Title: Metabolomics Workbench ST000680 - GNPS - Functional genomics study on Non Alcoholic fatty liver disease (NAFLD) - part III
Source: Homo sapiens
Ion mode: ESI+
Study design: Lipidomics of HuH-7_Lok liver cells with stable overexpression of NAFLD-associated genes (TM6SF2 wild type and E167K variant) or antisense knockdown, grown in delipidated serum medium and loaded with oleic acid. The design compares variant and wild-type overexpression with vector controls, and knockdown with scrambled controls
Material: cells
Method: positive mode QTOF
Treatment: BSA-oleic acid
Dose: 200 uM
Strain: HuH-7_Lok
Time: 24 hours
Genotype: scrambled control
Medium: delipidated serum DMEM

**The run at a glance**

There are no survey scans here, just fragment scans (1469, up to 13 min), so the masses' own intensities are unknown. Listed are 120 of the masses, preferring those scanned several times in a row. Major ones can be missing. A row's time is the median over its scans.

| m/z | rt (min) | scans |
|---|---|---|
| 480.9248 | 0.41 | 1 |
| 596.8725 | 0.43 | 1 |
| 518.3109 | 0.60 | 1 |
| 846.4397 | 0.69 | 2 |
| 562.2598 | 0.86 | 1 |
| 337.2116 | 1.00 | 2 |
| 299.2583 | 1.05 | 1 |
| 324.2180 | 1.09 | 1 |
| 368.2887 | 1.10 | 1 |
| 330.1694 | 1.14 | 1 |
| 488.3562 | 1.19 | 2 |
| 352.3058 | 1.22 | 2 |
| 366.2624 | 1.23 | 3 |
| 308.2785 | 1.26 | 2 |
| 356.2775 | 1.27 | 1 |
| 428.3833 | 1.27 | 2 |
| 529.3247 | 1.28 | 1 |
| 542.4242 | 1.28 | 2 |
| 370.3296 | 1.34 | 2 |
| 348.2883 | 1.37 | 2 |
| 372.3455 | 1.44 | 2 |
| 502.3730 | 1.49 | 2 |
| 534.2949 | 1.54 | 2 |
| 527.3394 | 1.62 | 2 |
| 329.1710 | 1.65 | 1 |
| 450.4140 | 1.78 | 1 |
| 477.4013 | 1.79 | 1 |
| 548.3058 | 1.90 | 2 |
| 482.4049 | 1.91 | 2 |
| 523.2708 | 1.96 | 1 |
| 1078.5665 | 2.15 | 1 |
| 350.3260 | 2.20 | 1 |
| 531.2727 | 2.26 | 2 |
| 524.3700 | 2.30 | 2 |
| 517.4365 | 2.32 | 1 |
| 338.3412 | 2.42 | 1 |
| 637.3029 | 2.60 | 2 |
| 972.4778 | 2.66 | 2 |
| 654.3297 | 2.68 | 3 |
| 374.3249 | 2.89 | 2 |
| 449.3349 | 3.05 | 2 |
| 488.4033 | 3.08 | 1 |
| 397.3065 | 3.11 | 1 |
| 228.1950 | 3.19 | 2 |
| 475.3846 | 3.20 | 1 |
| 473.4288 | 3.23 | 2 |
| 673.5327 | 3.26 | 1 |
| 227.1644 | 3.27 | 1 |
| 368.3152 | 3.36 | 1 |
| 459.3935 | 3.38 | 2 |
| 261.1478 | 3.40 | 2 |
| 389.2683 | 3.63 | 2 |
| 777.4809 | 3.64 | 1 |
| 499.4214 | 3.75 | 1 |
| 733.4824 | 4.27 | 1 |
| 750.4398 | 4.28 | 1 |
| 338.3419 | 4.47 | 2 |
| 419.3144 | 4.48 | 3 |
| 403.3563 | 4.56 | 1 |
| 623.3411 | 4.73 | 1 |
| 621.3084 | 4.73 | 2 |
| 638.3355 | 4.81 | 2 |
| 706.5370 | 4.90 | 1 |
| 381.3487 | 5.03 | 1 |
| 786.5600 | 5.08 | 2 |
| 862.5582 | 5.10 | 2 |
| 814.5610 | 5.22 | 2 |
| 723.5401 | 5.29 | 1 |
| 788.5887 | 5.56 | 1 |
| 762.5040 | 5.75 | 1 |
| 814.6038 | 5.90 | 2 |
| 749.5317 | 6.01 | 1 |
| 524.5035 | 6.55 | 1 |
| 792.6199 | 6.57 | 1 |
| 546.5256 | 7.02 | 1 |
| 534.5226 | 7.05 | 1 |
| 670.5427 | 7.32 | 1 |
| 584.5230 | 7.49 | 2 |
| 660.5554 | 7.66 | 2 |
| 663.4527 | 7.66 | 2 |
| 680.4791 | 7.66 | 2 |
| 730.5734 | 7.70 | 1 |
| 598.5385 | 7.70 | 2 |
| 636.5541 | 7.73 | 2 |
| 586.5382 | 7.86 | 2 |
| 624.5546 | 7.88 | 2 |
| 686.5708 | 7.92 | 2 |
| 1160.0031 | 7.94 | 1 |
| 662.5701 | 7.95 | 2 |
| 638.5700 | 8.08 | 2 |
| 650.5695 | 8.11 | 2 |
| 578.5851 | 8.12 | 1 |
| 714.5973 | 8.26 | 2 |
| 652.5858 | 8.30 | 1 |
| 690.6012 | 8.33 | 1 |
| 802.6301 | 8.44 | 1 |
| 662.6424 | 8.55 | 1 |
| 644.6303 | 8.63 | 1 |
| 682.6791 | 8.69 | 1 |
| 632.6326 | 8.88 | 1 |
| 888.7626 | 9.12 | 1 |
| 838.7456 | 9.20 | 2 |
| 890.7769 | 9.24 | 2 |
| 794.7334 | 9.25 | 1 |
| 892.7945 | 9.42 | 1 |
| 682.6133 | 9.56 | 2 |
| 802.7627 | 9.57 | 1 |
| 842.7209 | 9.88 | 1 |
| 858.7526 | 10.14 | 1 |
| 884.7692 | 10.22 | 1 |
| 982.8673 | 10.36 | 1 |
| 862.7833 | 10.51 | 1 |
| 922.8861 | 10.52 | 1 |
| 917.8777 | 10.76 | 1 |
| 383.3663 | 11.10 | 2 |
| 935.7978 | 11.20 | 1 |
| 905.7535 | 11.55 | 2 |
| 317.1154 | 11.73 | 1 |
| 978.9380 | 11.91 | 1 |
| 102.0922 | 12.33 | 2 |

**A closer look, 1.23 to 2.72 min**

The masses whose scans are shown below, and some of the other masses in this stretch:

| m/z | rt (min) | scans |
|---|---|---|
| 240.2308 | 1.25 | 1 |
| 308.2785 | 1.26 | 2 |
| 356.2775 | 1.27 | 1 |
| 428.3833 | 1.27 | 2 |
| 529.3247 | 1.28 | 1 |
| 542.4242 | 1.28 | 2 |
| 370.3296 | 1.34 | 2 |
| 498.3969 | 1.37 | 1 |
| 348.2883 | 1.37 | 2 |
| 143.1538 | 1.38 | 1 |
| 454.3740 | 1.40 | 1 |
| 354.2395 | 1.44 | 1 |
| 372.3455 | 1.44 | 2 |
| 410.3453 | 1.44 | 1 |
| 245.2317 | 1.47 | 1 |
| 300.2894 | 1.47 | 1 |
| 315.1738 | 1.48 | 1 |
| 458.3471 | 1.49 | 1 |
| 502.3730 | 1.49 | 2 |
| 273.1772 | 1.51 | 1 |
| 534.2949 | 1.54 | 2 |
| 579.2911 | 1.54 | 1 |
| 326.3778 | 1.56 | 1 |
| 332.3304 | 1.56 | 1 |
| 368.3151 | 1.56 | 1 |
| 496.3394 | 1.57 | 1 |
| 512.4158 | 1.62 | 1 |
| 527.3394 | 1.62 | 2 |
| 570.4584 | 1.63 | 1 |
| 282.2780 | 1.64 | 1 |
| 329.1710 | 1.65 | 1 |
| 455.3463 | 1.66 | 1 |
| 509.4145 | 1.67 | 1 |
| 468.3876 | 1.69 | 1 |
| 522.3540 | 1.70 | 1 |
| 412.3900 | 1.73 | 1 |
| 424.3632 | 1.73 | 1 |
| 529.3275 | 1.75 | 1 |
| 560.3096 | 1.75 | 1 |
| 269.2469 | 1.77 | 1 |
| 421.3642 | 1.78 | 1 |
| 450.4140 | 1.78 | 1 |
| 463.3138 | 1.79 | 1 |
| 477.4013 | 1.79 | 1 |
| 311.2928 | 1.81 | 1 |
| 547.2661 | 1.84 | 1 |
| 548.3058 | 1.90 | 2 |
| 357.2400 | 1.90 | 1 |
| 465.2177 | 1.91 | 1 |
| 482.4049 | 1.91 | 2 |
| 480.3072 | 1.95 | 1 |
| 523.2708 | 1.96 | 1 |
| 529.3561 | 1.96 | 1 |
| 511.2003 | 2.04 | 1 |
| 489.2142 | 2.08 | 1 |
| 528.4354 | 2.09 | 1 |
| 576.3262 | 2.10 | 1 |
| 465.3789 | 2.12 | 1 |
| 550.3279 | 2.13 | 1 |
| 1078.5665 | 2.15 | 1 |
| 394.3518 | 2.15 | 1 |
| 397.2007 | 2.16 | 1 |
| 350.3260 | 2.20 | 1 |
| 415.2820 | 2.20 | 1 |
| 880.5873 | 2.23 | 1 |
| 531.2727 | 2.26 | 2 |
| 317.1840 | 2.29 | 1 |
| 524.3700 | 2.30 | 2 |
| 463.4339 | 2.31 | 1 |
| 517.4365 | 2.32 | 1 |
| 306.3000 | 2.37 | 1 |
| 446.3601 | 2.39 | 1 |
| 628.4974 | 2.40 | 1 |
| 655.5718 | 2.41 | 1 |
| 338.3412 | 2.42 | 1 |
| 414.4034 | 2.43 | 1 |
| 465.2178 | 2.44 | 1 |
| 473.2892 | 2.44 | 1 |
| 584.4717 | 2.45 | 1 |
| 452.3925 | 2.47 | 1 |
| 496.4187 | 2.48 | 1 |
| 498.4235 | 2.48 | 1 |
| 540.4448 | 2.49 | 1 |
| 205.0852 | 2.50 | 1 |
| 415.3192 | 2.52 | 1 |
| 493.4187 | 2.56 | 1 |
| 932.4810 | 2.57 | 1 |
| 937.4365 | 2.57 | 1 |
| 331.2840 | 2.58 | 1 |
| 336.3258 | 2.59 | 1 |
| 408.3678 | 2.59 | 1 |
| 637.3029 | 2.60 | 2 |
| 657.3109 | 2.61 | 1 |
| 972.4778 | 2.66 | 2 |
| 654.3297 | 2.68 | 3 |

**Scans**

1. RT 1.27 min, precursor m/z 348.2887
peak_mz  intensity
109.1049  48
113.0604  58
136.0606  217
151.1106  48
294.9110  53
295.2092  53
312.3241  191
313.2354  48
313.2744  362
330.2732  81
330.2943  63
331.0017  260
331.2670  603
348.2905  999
The ion is C22H38NO2+.

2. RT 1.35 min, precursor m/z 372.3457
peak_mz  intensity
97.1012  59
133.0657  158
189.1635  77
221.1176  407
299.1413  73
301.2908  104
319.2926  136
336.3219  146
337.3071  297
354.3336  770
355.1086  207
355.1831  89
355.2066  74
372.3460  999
Best ion formula, uncertain: C22H46NO3+.

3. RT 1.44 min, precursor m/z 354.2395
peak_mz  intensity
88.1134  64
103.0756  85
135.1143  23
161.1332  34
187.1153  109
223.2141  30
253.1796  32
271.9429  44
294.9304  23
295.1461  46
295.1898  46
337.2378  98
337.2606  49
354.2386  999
Low-mass fragments fit 161.1332 C12H17+, 103.0756 C5H11O2+. No confident formula. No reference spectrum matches.

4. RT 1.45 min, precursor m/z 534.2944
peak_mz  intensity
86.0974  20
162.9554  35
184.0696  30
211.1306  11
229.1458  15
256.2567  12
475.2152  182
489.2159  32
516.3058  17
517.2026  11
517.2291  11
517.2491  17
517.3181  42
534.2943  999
Best ion formula, uncertain: C24H50KNO7P+. A better scan would help confirm this.

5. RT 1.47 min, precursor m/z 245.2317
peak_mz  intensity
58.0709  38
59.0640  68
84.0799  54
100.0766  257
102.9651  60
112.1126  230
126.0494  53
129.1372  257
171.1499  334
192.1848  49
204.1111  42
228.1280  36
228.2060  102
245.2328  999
Best ion formula, uncertain: C12H29N4O+. A better scan would help confirm this.

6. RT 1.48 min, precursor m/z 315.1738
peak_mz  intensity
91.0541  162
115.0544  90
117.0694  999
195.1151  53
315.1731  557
Best ion formula, uncertain: C23H23O+. Confidence 0.78.
Annotated peaks:
m/z 91.0541 C7H7+
m/z 115.0544 C9H7+
m/z 117.0694 C9H9+
m/z 315.1731 precursor

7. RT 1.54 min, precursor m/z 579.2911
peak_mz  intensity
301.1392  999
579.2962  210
Best ion formula, uncertain: C32H44NaO8+. Confidence 0.84.
Annotated peaks:
m/z 301.1392 C16H22NaO4+
m/z 579.2962 precursor

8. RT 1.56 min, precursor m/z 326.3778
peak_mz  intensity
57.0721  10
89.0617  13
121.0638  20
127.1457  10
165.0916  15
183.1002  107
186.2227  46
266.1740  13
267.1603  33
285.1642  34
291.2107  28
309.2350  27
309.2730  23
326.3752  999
No confident formula. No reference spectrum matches.

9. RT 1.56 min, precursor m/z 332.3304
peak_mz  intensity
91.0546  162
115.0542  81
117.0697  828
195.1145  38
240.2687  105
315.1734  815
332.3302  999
[M]+ of C23H42N: Benzyl-dimethyl-tetradecylammonium, CCCCCCCCCCCCCC[N+](C)(C)Cc1ccccc1, or an isomer much like it. Confidence 0.91. Likely class: Benzene and substituted derivatives.
Annotated peaks:
m/z 91.0546 C7H7+
m/z 117.0697 C9H9+
m/z 240.2687 C16H34N+
m/z 332.3302 precursor

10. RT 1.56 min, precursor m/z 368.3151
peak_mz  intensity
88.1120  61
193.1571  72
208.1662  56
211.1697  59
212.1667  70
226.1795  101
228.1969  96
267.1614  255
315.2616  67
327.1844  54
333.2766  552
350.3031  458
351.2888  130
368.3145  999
Likely formula C22H41NO3 ([M+H]+, ion C22H42NO3+). Confidence 0.89.
Annotated peaks:
m/z 88.1120 C5H14N+
m/z 211.1697 C13H23O2+
m/z 226.1795 C13H24NO2+
m/z 228.1969 C13H26NO2+
m/z 333.2766 C22H37O2+
m/z 350.3031 C22H40NO2+
m/z 351.2888 C22H39O3+
m/z 368.3145 precursor

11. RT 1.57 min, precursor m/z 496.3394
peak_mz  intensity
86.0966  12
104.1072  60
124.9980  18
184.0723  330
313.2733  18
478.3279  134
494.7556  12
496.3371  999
[M+H]+ of LPC 16:0, C24H50NO7P (rule-based lipid annotation). Branching and the place of the chain on the backbone are not determined.
Annotated peaks:
m/z 104.1072 C5H14NO+
m/z 184.0723 C5H15NO4P+
m/z 313.2733 C19H37O3+
m/z 478.3279 C24H49NO6P+
m/z 496.3371 precursor

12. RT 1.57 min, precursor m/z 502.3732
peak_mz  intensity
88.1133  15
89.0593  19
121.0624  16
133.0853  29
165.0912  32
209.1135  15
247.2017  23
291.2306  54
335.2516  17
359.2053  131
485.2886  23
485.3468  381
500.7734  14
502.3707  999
Likely formula C27H48O7 ([M+NH4]+, ion C27H52NO7+). A better scan would help confirm this. Confidence 0.86.
Ranked candidates for C27H48O7 [M+NH4]+:
21% CCCCCCCCCc1ccc(OCCOCCOCCOCCOCCOCCO)cc1
15% CCCCCCC(C)(C)c1ccc(OCCOCCOCCOCCOCCOCCO)cc1
7% CCCCCCCCCc1ccccc1OCCOCCOCCOCCOCCOCCO
57% not listed
Annotated peaks:
m/z 165.0912 C10H13O2+
m/z 359.2053 C18H31O7+
m/z 485.3468 C27H49O7+
m/z 502.3707 precursor

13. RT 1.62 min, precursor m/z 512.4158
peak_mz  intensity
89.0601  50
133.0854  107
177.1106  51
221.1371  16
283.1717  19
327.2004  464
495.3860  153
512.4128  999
Likely formula C26H54O8 ([M+NH4]+, ion C26H58NO8+). Confidence 0.97. Likely class: Organooxygen compounds.
Ranked candidates for C26H54O8 [M+NH4]+:
18% Dodecylheptaglycol, CCCCCCCCCCCCOCCOCCOCCOCCOCCOCCOCCO
7% CCCCCCCCCCC(C)OCCOCCOCCOCCOCCOCCOCCO (in silico)
6% CCCCCCCC(CCCC)OCCOCCOCCOCCOCCOCCOCCO
69% not listed
Annotated peaks:
m/z 89.0601 C4H9O2+
m/z 133.0854 C6H13O3+
m/z 327.2004 C14H31O8+
m/z 495.3860 C26H55O8+
m/z 512.4128 precursor

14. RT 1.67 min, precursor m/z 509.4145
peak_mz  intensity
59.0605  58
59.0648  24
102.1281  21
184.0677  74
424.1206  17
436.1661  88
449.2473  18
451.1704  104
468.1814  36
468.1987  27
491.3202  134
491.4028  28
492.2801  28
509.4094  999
Low-mass fragments fit 102.1281 C6H16N+, 59.0605 C2H7N2+. No confident formula. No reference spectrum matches.

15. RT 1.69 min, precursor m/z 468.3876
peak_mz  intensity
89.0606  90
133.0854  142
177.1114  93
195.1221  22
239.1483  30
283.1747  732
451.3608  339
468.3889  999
Likely formula C24H50O7 ([M+NH4]+, ion C24H54NO7+). Confidence 0.98. Likely class: Organooxygen compounds.
Ranked candidates for C24H50O7 [M+NH4]+:
45% Hexaethylene glycol monododecyl ether, CCCCCCCCCCCCOCCOCCOCCOCCOCCOCCO
4% CCCCCCCCCCC(C)OCCOCCOCCOCCOCCOCCO (in silico)
3% CCCCCCCC(CCCC)OCCOCCOCCOCCOCCOCCO
48% not listed
Annotated peaks:
m/z 239.1483 C10H23O6+
m/z 283.1747 C12H27O7+
m/z 451.3608 C24H51O7+
m/z 468.3889 precursor

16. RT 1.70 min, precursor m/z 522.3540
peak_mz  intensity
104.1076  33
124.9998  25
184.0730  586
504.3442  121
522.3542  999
[M+H]+ of LPC 18:1, C26H52NO7P (rule-based lipid annotation).
Annotated peaks:
m/z 104.1076 C5H14NO+
m/z 124.9998 C2H6O4P+
m/z 184.0730 C5H15NO4P+
m/z 504.3442 C26H51NO6P+
m/z 522.3542 precursor

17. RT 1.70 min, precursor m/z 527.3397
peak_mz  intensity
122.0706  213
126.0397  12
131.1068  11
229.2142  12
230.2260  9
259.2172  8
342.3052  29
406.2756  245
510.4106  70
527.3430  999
Likely formula C30H47N4O2S ([M]+, ion C30H47N4O2S+). Confidence 0.92. Likely class: Diazines.
Ranked candidates for C30H47N4O2S [M]+:
13% CCCCCC=CCC=CCCCCCCCC(=O)OCCc1sc[n+](Cc2cnc(C)nc2N)c1C (in silico)
6% CCCCCC=CCC=CCCCCCCCC(=O)Nc1nc(C)ncc1C[n+]1csc(CCO)c1C (in silico)
81% not listed
Annotated peaks:
m/z 122.0706 C6H8N3+
m/z 131.1068 C7H15O2+
m/z 527.3430 precursor

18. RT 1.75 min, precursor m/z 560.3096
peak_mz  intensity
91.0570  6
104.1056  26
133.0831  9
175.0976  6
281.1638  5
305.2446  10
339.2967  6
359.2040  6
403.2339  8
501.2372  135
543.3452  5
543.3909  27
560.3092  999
Elutes with scan 16, and together they fit one molecule, C26H52NO7P, as [M+H]+ there and [M+K]+ here. [M+K]+ of LPC 18:1, C26H52NO7P. Another ion of the same compound would help confirm this. Confidence 0.91.
Annotated peaks:
m/z 501.2372 C23H43KO7P+
m/z 560.3092 precursor

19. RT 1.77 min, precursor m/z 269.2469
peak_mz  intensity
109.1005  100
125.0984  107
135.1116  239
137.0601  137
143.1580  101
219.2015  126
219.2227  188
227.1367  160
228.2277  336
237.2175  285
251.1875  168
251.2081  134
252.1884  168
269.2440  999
Low-mass fragments fit 109.1005 C8H13+. No confident formula. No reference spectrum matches.

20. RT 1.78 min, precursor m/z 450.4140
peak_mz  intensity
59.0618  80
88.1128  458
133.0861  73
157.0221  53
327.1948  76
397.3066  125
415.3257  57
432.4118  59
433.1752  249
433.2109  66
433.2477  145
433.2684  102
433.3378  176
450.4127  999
Low-mass fragments fit 133.0861 C6H13O3+, 88.1128 C5H14N+. Commonly read as 133.0861 (polyethylene glycol unit), though other structures fit. No confident formula. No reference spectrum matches.

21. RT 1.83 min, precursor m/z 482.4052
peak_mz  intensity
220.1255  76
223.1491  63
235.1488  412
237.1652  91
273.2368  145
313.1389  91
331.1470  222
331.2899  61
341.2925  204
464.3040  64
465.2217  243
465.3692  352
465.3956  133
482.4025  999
Best ion formula, uncertain: C25H56NO7+. A better scan would help confirm this.

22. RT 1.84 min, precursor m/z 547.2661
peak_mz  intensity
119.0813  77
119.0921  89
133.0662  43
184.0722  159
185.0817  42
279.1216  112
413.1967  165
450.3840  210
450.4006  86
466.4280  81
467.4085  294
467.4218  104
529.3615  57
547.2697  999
Low-mass fragments fit 119.0813 C4H11N2O2+. No confident formula. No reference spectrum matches.

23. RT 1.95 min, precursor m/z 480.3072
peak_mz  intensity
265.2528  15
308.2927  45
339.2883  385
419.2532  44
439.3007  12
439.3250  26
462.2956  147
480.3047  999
Fragments are those of a lysophosphatidylethanolamine. Mass fits LPE 18:1, C23H46NO7P, as [M+H]+. Double-bond position and branching are not determined.
Annotated peaks:
m/z 265.2528 C18H33O+
m/z 339.2883 C21H39O3+
m/z 419.2532 C21H40O6P+
m/z 462.2956 C23H45NO6P+
m/z 480.3047 precursor

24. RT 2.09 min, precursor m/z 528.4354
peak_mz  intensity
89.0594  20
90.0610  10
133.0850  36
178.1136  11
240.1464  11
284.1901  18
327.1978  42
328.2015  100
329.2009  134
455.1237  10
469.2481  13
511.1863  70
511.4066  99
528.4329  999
Best ion formula, uncertain: C27H60NO8+. What was isolated is the M+2 isotope of that ion.

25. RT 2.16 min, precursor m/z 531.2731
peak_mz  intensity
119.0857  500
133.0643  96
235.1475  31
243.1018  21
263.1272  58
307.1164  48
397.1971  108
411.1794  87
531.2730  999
Best ion formula, uncertain: C33H39O6+. Another ion of the same compound would help confirm this. Confidence 0.88.
Annotated peaks:
m/z 119.0857 C9H11+
m/z 133.0643 C9H9O+
m/z 235.1475 C18H19+
m/z 243.1018 C15H15O3+
m/z 263.1272 C15H19O4+
m/z 307.1164 C16H19O6+
m/z 397.1971 C31H25+
m/z 411.1794 C24H27O6+
m/z 531.2730 precursor

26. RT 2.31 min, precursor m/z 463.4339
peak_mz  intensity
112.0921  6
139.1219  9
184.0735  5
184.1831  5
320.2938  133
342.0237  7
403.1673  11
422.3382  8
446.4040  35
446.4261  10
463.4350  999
Formula candidates: C28H55N4O+, score 0.67. The first would be C28H54N4O as [M+H]+. Under C28H55N4O+: peaks explained: 320.2938 C21H38NO+, 139.1219 C8H15N2+. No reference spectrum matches.

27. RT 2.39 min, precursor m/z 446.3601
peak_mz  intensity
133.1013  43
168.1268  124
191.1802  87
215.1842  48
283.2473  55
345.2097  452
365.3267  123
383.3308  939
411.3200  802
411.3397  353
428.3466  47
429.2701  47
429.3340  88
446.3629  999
Best ion formula, uncertain: C28H48NO3+. A better scan would help confirm this.

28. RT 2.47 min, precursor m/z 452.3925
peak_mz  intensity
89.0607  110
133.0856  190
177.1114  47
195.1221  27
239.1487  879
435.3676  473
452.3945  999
Likely formula C24H50O6 ([M+NH4]+, ion C24H54NO6+). Confidence 0.98. Likely class: Organooxygen compounds.
Ranked candidates for C24H50O6 [M+NH4]+:
43% CCCCCCCCCCCCCCOCCOCCOCCOCCOCCO
5% CCCCCCCCCCCCC(C)OCCOCCOCCOCCOCCO (in silico)
52% not listed
Annotated peaks:
m/z 239.1487 C10H23O6+
m/z 435.3676 C24H51O6+
m/z 452.3945 precursor

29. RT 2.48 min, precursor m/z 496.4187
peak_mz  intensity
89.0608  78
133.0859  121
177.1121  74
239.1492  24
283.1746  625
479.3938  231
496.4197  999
Likely formula C26H54O7 ([M+NH4]+, ion C26H58NO7+). Confidence 0.99.
Annotated peaks:
m/z 283.1746 C12H27O7+
m/z 479.3938 C26H55O7+
m/z 496.4197 precursor

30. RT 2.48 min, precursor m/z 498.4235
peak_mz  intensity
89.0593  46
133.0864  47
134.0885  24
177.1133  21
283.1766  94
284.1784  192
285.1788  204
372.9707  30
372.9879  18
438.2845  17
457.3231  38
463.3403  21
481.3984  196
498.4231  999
Precursor loses NH3 to 481.3984. Low-mass fragments fit 133.0864 C6H13O3+, 89.0593 C4H9O2+. Commonly read as 133.0864 (polyethylene glycol unit), 89.0593 (polyethylene glycol unit), though other structures fit. No confident formula. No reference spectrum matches.

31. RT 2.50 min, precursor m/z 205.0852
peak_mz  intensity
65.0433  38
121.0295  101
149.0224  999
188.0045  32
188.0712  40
The ion is C12H13O3+. Confidence 1.00. Likely class: Benzene and substituted derivatives.
Annotated peaks:
m/z 149.0224 C8H5O3+

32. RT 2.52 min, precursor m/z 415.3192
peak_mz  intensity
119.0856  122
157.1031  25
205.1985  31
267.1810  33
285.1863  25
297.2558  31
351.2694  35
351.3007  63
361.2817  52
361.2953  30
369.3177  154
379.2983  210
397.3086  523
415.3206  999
Likely formula C27H42O3 ([M+H]+, ion C27H43O3+). Confidence 0.81.
Annotated peaks:
m/z 119.0856 C9H11+
m/z 285.1863 C19H25O2+
m/z 297.2558 C22H33+
m/z 351.2694 C25H35O+
m/z 379.2983 C27H39O+
m/z 397.3086 C27H41O2+
m/z 415.3206 precursor

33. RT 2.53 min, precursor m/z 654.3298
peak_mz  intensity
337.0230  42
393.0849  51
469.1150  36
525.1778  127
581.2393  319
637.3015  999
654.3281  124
Tentatively CC(C)(C)c1ccc(OP2(=O)OCC3(CO2)COP(=O)(Oc2ccc(C(C)(C)C)cc2C(C)(C)C)OC3)c(C(C)(C)C)c1 (C33H50O8P2, [M+NH4]+). Confidence 0.63.
Ranked candidates for C33H50O8P2 [M+NH4]+:
63% CC(C)(C)c1ccc(OP2(=O)OCC3(CO2)COP(=O)(Oc2ccc(C(C)(C)C)cc2C(C)(C)C)OC3)c(C(C)(C)C)c1
37% not listed
Annotated peaks:
m/z 337.0230 C11H15O8P2+
m/z 393.0849 C15H23O8P2+
m/z 525.1778 C25H35O8P2+
m/z 581.2393 C29H43O8P2+
m/z 637.3015 C33H51O8P2+
m/z 654.3281 precursor

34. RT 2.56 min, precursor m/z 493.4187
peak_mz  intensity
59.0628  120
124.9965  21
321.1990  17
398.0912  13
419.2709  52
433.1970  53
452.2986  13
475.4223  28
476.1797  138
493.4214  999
Best ion formula, uncertain: C26H57N2O6+. Another ion of the same compound would help confirm this.

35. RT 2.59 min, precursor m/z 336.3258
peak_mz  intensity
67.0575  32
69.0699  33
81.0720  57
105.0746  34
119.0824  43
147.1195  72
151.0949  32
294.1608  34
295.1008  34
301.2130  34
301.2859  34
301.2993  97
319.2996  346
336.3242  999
The ion is C22H42NO+. Confidence 0.94.
Annotated peaks:
m/z 69.0699 C5H9+
m/z 319.2996 C22H39O+
m/z 336.3242 precursor

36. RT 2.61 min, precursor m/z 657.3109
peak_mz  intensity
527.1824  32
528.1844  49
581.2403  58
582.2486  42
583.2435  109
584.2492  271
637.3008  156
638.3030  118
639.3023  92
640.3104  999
Formula candidates: C33H45N4O10+, score 0.22. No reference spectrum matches.

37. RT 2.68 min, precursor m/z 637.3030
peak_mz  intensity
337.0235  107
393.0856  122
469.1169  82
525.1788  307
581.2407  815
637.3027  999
Elutes with scan 33, and the two masses fit one molecule, C33H50O8P2, as [M+NH4]+ there and [M+H]+ here. So this ion is probably C33H51O8P2+.
Annotated peaks:
m/z 337.0235 C11H15O8P2+
m/z 393.0856 C15H23O8P2+
m/z 469.1169 C21H27O8P2+
m/z 525.1788 C25H35O8P2+
m/z 581.2407 C29H43O8P2+
m/z 637.3027 precursor

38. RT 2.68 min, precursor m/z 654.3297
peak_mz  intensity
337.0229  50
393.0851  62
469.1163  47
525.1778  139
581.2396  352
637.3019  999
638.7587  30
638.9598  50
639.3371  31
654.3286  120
Tentatively CC(C)(C)c1ccc(OP2(=O)OCC3(CO2)COP(=O)(Oc2ccc(C(C)(C)C)cc2C(C)(C)C)OC3)c(C(C)(C)C)c1 (C33H50O8P2, [M+NH4]+). Confidence 0.63.
Ranked candidates for C33H50O8P2 [M+NH4]+:
63% CC(C)(C)c1ccc(OP2(=O)OCC3(CO2)COP(=O)(Oc2ccc(C(C)(C)C)cc2C(C)(C)C)OC3)c(C(C)(C)C)c1
37% not listed
Annotated peaks:
m/z 337.0229 C11H15O8P2+
m/z 393.0851 C15H23O8P2+
m/z 469.1163 C21H27O8P2+
m/z 525.1778 C25H35O8P2+
m/z 581.2396 C29H43O8P2+
m/z 637.3019 C33H51O8P2+
m/z 654.3286 precursor

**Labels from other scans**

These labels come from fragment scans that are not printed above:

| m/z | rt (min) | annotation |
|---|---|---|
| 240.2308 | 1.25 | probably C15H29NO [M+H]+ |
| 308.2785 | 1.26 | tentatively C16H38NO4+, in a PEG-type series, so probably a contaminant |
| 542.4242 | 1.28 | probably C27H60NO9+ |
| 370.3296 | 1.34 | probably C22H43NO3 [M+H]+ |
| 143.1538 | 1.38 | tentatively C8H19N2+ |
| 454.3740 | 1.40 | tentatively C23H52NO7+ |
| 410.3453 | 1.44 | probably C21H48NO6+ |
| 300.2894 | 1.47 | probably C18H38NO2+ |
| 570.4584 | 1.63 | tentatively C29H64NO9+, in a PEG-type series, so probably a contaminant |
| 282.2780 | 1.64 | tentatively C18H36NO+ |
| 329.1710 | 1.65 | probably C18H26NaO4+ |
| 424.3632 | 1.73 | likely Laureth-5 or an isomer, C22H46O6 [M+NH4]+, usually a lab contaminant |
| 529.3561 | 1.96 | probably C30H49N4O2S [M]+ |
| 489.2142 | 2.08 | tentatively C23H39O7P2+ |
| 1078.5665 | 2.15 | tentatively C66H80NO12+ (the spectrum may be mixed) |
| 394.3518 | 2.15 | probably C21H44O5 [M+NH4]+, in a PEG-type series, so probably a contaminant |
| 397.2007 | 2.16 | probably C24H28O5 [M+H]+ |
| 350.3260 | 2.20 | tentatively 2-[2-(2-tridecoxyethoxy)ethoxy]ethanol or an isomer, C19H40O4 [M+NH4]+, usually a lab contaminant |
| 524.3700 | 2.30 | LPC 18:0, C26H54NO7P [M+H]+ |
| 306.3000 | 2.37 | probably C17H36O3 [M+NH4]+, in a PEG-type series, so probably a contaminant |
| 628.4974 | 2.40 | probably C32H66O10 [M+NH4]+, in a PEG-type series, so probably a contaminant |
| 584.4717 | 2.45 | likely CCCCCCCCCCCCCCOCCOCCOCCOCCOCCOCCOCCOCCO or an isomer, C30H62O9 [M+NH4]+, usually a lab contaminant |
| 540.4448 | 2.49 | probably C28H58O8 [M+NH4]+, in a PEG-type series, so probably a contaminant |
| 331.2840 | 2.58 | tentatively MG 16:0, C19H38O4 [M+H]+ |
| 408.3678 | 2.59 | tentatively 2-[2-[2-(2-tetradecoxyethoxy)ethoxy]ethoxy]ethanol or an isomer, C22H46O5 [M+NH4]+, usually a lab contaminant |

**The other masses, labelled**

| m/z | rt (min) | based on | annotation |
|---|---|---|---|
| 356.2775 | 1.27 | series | probably an ethoxylated polymer, one of a series with steps of C2H4O |
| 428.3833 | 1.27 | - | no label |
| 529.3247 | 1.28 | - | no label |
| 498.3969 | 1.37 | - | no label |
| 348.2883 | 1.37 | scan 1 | probably C22H38NO2+ |
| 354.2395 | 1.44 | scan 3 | no label |
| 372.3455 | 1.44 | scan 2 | tentatively C22H46NO3+ |
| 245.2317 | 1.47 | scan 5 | tentatively C12H29N4O+ |
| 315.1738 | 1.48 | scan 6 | tentatively C23H23O+ |
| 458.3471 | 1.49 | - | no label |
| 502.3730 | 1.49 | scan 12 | probably C27H48O7 [M+NH4]+ |
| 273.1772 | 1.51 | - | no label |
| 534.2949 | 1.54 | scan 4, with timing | probably [M+K]+ of the molecule that gives 496.3394 (LPC 16:0) |
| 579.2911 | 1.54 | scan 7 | tentatively C32H44NaO8+ |
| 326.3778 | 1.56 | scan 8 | no label |
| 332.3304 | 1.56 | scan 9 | Benzyl-dimethyl-tetradecylammonium or an isomer, C23H42N [M]+, usually a lab contaminant |
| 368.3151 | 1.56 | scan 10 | probably C22H41NO3 [M+H]+ |
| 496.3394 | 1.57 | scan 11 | LPC 16:0, C24H50NO7P [M+H]+ |
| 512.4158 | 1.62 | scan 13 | probably C26H54O8 [M+NH4]+ |
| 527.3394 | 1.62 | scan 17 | probably C30H47N4O2S [M]+ |
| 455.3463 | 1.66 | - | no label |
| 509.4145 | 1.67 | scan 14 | no label |
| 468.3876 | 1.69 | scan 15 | probably C24H50O7 [M+NH4]+ |
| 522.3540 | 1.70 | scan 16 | LPC 18:1, C26H52NO7P [M+H]+ |
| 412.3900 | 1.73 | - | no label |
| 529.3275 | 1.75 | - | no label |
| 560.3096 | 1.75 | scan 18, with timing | probably [M+K]+ of the molecule that gives 522.3540 (LPC 18:1) |
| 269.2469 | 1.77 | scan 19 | no label |
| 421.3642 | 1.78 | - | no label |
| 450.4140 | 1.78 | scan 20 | no label |
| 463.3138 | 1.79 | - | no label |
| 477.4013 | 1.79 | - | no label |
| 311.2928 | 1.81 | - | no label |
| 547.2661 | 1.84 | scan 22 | no label |
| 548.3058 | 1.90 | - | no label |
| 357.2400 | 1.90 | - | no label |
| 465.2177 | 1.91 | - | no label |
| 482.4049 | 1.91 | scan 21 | tentatively C25H56NO7+, in a PEG-type series, so probably a contaminant |
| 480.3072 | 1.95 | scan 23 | LPE 18:1, C23H46NO7P [M+H]+ |
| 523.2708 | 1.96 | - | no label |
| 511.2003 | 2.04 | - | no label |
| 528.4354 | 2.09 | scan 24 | perhaps an isotope peak of C27H60NO8+ |
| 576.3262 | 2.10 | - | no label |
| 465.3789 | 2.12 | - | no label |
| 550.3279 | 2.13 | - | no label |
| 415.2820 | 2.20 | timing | probably [M+K]+ of the molecule that gives 394.3518 (C21H44O5), in a PEG-type series, so probably a contaminant |
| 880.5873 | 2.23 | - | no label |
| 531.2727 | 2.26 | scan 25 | tentatively C33H39O6+ |
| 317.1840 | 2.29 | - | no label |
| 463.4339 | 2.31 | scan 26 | no label |
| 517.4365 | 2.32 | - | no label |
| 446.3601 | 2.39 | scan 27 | tentatively C28H48NO3+ |
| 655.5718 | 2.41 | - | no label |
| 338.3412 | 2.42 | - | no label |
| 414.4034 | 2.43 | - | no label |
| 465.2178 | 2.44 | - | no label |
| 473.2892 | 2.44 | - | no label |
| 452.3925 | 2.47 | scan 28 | probably C24H50O6 [M+NH4]+, in a PEG-type series, so probably a contaminant |
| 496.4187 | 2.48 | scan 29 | probably C26H54O7 [M+NH4]+, in a PEG-type series, so probably a contaminant |
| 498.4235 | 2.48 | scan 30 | no label |
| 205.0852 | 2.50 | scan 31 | C12H13O3+ |
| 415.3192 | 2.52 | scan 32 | probably C27H42O3 [M+H]+ |
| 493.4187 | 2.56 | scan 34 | tentatively C26H57N2O6+ |
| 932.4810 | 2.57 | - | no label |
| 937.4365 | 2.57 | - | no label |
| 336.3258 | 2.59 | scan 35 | C22H42NO+ |
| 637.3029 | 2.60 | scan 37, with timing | probably [M+H]+ of the molecule that gives 654.3297 (C33H50O8P2), usually a lab contaminant |
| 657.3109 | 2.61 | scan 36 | no label |
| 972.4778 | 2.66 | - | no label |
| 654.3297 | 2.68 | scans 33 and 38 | tentatively CC(C)(C)c1ccc(OP2(=O)OCC3(CO2)COP(=O)(Oc2ccc(C(C)(C)C)cc2C(C)(C)C)OC3)c(C(C)(C)C)c1, C33H50O8P2 [M+NH4]+, usually a lab contaminant |

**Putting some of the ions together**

- At 1.57 min, 2 masses probably come from one molecule, LPC 16:0 (C24H50NO7P): 496.3394 [M+H]+ and 534.2949 [M+K]+.
- At 1.70 min, 2 masses probably come from one molecule, LPC 18:1 (C26H52NO7P): 522.3540 [M+H]+ and 560.3096 [M+K]+.
- At 2.15 min, 2 masses probably come from one molecule, C21H44O5, in a PEG-type series, so probably a contaminant: 394.3518 [M+NH4]+ and 415.2820 [M+K]+.
- At 2.68 min, 2 masses probably come from one molecule, tentatively CC(C)(C)c1ccc(OP2(=O)OCC3(CO2)COP(=O)(Oc2ccc(C(C)(C)C)cc2C(C)(C)C)OC3)c(C(C)(C)C)c1 (C33H50O8P2), usually a lab contaminant: 654.3297 [M+NH4]+ and 637.3029 [M+H]+.